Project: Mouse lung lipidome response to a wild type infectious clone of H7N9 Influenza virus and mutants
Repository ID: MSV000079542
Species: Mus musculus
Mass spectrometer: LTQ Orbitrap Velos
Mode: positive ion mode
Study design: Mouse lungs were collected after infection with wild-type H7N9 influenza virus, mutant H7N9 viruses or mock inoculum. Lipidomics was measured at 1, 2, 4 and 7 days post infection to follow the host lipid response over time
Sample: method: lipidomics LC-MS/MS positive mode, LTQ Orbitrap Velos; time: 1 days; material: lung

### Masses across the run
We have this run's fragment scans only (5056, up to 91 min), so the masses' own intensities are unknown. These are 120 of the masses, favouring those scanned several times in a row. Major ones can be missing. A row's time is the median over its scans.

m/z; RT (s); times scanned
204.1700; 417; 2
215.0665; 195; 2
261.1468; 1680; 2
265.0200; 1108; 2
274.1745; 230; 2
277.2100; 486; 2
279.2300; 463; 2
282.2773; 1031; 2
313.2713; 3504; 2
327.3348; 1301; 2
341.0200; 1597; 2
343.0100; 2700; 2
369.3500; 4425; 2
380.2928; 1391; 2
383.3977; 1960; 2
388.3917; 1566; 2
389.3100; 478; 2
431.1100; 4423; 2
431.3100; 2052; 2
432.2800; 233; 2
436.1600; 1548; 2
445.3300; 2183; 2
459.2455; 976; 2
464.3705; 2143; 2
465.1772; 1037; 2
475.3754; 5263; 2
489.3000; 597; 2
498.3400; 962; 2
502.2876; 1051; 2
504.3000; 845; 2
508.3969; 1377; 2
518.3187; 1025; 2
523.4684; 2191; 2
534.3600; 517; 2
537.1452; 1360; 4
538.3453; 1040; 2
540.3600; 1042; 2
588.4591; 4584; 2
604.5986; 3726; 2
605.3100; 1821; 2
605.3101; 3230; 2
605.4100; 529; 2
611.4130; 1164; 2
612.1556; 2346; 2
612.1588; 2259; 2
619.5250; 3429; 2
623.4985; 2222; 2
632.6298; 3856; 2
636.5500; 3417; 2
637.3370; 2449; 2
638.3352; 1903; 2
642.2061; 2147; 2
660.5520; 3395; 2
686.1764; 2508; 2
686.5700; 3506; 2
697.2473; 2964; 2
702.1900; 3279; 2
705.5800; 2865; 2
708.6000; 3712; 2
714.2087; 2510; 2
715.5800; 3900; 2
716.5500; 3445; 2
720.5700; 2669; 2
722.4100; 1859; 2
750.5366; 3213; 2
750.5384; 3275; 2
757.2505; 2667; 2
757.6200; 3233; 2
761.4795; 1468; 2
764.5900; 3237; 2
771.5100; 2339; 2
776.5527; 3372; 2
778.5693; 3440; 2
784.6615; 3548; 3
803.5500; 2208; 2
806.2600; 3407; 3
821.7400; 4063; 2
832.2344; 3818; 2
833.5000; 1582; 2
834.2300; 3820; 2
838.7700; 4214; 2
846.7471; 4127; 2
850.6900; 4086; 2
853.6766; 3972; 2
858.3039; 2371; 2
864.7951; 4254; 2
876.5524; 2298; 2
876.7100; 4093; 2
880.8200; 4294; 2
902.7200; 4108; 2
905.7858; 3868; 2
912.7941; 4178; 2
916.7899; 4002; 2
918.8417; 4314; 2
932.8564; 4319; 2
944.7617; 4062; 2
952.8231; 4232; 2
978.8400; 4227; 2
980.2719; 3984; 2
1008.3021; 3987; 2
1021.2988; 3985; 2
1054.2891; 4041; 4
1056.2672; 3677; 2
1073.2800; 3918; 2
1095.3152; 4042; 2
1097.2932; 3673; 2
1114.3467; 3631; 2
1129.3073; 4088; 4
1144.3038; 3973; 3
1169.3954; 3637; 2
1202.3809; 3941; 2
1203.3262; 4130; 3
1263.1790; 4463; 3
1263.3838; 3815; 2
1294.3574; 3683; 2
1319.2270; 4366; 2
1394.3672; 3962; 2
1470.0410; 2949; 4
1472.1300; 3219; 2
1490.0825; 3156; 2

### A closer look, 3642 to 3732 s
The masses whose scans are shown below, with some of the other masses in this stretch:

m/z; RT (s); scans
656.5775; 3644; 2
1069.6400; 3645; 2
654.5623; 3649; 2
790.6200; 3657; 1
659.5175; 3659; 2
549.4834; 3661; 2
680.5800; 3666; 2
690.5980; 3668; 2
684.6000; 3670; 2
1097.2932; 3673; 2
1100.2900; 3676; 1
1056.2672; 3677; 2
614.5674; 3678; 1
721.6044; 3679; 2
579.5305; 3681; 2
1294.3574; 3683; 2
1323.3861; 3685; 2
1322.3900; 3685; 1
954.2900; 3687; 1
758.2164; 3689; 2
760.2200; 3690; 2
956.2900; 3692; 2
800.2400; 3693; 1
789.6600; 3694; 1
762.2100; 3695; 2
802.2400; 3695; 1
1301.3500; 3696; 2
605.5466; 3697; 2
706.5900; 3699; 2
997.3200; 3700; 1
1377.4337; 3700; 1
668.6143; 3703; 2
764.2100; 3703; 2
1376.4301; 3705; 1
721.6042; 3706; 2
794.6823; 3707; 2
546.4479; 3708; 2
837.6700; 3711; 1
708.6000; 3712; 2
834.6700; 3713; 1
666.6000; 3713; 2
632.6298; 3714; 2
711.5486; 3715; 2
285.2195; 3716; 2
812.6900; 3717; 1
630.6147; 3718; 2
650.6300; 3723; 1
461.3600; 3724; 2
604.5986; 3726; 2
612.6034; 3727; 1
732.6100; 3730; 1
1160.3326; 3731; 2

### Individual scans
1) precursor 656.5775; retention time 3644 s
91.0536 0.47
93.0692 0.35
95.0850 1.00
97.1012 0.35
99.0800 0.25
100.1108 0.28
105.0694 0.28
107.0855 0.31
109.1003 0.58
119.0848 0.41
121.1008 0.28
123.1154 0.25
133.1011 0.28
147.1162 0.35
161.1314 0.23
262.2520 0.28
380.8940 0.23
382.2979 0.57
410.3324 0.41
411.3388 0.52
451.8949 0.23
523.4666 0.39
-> Best ion formula, uncertain: C39H78NO6+. This scan alone may not settle the call.
Peaks:
  91.0536: C7H7+
  93.0692: C7H9+
  95.0850: C7H11+
  97.1012: C7H13+
  99.0800: C6H11O+
  105.0694: C8H9+
  107.0855: C8H11+
  109.1003: C8H13+
  119.0848: C9H11+
  121.1008: C9H13+
  123.1154: C9H15+
  133.1011: C10H13+
  147.1162: C11H15+
  161.1314: C12H17+
  262.2520: C18H32N+

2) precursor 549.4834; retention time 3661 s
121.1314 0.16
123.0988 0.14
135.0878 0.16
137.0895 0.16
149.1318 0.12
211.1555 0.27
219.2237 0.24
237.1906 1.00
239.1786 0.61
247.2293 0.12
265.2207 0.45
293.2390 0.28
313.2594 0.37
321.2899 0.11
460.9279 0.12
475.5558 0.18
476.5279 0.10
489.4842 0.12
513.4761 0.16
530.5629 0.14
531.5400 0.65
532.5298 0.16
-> The ion is C35H65O4+. This scan alone may not settle the call.

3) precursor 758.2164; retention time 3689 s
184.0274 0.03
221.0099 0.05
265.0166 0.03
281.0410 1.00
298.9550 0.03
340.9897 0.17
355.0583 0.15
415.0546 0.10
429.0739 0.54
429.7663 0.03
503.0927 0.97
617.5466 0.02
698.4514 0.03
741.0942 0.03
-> Reads as siloxane background ion. This scan alone may not settle the call.

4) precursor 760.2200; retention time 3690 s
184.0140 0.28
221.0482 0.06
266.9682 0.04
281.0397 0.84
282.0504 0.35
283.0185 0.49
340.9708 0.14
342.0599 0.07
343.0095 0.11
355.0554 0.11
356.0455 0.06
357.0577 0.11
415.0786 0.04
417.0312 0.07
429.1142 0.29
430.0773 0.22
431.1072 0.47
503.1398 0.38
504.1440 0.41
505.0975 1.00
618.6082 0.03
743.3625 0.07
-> Reads as siloxane background ion. This scan alone may not settle the call.

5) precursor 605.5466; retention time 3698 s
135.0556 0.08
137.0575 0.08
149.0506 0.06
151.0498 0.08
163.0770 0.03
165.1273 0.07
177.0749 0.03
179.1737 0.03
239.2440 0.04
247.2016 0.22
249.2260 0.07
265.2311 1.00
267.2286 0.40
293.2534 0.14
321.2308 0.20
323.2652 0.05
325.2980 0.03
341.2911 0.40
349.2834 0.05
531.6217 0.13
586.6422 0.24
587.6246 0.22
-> The ion is C39H73O4+. This scan alone may not settle the call.

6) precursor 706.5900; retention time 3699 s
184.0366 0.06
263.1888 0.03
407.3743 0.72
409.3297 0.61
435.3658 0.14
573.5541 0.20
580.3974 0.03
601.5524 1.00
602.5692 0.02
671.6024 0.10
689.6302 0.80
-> The ion is C43H80NO6+. Class: Glycerolipids. This scan alone may not settle the call.
Peaks:
  409.3297: C25H45O4+
  435.3658: C24H51O6+
  601.5524: C40H73O3+

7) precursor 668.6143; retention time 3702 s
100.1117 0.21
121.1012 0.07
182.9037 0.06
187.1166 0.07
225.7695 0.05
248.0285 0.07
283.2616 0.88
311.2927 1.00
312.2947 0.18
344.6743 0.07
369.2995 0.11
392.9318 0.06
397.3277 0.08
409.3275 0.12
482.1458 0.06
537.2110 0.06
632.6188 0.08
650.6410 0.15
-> Tentatively the lipid Cer 41:1;O4 (C41H81NO5, [M+H]+). This scan alone may not settle the call.
Peaks:
  100.1117: C6H14N+
  121.1012: C9H13+
  283.2616: C18H35O2+
  311.2927: C20H39O2+
  369.2995: C22H41O4+
  397.3277: C24H45O4+

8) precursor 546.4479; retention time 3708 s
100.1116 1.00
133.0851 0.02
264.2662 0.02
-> Best ion formula, uncertain: C34H60NO4+.
Peaks:
  100.1116: C6H14N+

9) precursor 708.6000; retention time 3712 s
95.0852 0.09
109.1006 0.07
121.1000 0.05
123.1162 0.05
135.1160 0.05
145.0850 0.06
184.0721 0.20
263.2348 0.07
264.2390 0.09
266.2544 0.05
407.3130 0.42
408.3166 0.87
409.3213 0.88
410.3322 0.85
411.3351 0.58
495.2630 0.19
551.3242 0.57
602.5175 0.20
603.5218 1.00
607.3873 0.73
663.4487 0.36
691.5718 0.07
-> Small ions: 121.1000 C9H13+, 109.1006 C8H13+, 95.0852 C7H11+. Formula: undetermined. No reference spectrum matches.

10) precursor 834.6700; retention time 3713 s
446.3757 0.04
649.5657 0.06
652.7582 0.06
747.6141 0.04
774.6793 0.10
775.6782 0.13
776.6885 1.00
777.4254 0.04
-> Best ion formula, uncertain: C48H93NNaO8+. This ion alone may not settle the call.

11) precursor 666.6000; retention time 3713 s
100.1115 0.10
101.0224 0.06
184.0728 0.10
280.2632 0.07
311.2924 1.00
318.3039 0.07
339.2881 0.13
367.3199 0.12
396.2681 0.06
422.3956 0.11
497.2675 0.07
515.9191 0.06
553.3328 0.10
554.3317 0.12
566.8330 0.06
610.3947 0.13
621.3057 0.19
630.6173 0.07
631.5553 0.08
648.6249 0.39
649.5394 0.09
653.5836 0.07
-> Ion C41H80NO5+, likely [M+NH4]+ of C41H76O5; structure open.
Peaks:
  101.0224: C4H5O3+
  280.2632: C18H34NO+
  311.2924: C20H39O2+
  339.2881: C21H39O3+
  367.3199: C23H43O3+
  422.3956: C27H52NO2+

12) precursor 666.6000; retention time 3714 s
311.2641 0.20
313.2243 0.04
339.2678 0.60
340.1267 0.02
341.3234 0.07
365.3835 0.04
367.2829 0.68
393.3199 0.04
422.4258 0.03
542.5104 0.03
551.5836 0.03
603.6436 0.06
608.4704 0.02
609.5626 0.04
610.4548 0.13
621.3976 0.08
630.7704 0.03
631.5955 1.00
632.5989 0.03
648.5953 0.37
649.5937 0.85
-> Best ion formula, uncertain: C41H80NO5+.

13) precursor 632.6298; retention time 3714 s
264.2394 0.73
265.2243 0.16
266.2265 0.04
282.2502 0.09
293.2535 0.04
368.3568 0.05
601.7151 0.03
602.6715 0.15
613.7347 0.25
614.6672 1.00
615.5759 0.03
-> The ion is C42H82NO2+. This scan alone may not settle the call. Some main peaks are unassigned, so the spectrum may be mixed.

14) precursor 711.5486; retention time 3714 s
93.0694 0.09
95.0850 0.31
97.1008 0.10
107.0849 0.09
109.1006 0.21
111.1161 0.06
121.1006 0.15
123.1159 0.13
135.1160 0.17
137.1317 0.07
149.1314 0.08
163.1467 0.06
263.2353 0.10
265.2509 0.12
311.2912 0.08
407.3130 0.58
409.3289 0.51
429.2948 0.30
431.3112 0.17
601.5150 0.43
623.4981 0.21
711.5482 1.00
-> Small ions: 163.1467 C12H19+, 149.1314 C11H17+, 137.1317 C10H17+, 135.1160 C10H15+, 123.1159 C9H15+, 121.1006 C9H13+, 111.1161 C8H15+, 109.1006 C8H13+, 107.0849 C8H11+, 97.1008 C7H13+, 95.0850 C7H11+, 93.0694 C7H9+. Ranked ion formulas (unconfirmed): C40H75N2O8+, score 0.17. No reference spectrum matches.

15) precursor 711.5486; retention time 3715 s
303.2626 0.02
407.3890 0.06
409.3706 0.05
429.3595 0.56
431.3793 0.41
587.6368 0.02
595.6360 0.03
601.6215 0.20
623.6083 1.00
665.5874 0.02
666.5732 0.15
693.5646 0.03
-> The ion is C43H76NaO6+. This scan alone may not settle the call.

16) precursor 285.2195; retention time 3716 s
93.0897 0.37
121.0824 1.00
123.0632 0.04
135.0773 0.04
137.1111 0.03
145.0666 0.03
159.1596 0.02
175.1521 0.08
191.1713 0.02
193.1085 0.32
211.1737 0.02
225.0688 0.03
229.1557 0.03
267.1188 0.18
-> The ion is C20H29O+. This scan alone may not settle the call. Some main peaks are unassigned, so the spectrum may be mixed.

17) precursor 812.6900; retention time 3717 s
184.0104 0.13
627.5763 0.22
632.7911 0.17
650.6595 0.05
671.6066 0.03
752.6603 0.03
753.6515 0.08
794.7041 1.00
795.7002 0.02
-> Best ion formula, uncertain: C48H94NO8+. This scan alone may not settle the call. Some main peaks are unassigned, so the spectrum may be mixed.

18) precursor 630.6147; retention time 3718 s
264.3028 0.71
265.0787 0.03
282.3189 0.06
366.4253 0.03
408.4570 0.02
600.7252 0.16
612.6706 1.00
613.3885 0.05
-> The ion is C42H80NO2+. This scan alone may not settle the call. Some main peaks are unassigned, so the spectrum may be mixed.

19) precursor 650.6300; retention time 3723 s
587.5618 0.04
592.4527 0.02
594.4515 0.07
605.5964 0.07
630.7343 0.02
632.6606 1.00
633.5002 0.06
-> Best ion formula, uncertain: C42H82NO3+. The selected precursor is its M+2 isotope peak.

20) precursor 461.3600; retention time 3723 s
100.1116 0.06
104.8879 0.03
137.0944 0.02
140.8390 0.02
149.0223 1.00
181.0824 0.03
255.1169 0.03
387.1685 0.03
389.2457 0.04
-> Ion C29H49O4+, likely [M+H]+ of C29H48O4; structure open.
Peaks:
  149.0223: C8H5O3+
Candidates for C29H48O4 [M+H]+, with the chance of each:
  1-O-decyl 2-O-undecyl benzene-1,2-dicarboxylate, CCCCCCCCCCCOC(=O)c1ccccc1C(=O)OCCCCCCCCCC: 0.16
  2-henicosoxycarbonylbenzoic acid, CCCCCCCCCCCCCCCCCCCCCOC(=O)c1ccccc1C(=O)O: 0.10
  2-O-heptan-2-yl 1-O-tetradecyl benzene-1,2-dicarboxylate, CCCCCCCCCCCCCCOC(=O)c1ccccc1C(=O)OC(C)CCCCC: 0.03
  not listed: 0.71

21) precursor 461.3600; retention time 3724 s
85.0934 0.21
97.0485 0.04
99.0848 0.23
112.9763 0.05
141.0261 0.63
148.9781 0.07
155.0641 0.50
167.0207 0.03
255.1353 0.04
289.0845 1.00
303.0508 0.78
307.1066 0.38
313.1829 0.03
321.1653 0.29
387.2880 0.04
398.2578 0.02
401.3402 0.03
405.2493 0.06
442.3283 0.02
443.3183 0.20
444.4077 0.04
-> The ion is C29H49O4+. This scan alone may not settle the call. Some main peaks are unassigned, so the spectrum may be mixed.

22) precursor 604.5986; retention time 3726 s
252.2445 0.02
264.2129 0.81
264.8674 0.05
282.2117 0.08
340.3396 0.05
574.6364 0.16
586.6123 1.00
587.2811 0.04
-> The ion is C40H78NO2+. This scan alone may not settle the call. Some main peaks are unassigned, so the spectrum may be mixed.

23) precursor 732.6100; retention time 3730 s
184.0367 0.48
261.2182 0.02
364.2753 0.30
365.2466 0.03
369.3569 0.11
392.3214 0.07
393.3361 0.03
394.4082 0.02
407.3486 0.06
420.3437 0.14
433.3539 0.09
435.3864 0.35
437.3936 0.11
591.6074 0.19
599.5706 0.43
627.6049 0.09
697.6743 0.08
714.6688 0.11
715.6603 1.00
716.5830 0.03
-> Best ion formula, uncertain: C45H82NO6+. This scan alone may not settle the call.

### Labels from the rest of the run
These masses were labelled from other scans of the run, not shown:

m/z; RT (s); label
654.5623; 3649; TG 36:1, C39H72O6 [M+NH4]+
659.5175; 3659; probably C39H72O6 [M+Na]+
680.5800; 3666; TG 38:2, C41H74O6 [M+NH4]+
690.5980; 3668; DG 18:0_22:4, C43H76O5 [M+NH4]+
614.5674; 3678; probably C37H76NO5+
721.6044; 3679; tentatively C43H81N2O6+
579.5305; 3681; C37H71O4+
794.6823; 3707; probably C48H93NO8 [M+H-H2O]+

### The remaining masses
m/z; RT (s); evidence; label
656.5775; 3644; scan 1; tentatively C39H78NO6+
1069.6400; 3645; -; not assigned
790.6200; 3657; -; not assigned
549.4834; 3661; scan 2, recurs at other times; probably C35H65O4+ (perhaps background, or a peak's tail)
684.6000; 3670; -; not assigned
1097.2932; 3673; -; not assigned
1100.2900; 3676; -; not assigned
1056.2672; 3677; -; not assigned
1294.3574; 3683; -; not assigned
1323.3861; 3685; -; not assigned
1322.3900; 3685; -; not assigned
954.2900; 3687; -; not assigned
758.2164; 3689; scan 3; probably a siloxane background ion
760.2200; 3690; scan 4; probably a siloxane background ion
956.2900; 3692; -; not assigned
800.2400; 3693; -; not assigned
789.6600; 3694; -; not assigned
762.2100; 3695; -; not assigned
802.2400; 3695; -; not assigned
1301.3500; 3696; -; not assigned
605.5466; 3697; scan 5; probably C39H73O4+
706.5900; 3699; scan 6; probably C43H80NO6+
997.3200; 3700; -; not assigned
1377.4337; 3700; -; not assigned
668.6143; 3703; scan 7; tentatively Cer 41:1;O4, C41H81NO5 [M+H]+
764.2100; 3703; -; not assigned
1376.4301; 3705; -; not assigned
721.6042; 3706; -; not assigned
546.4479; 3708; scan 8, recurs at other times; tentatively C34H60NO4+ (perhaps background, or a peak's tail)
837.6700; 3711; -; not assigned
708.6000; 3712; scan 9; not assigned
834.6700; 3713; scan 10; tentatively C48H93NNaO8+
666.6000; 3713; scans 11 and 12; probably C41H76O5 [M+NH4]+
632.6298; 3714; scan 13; probably C42H82NO2+ (the spectrum may be mixed)
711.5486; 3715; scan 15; probably C43H76NaO6+
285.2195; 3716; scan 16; probably C20H29O+ (the spectrum may be mixed)
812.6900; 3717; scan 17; tentatively C48H94NO8+ (the spectrum may be mixed)
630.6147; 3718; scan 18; probably C42H80NO2+ (the spectrum may be mixed)
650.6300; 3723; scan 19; perhaps an isotope peak of C42H82NO3+
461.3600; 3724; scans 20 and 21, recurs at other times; probably C29H48O4 [M+H]+ (perhaps background, or a peak's tail)
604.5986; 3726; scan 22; probably C40H78NO2+ (the spectrum may be mixed)
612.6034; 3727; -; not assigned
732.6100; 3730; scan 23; tentatively C45H82NO6+
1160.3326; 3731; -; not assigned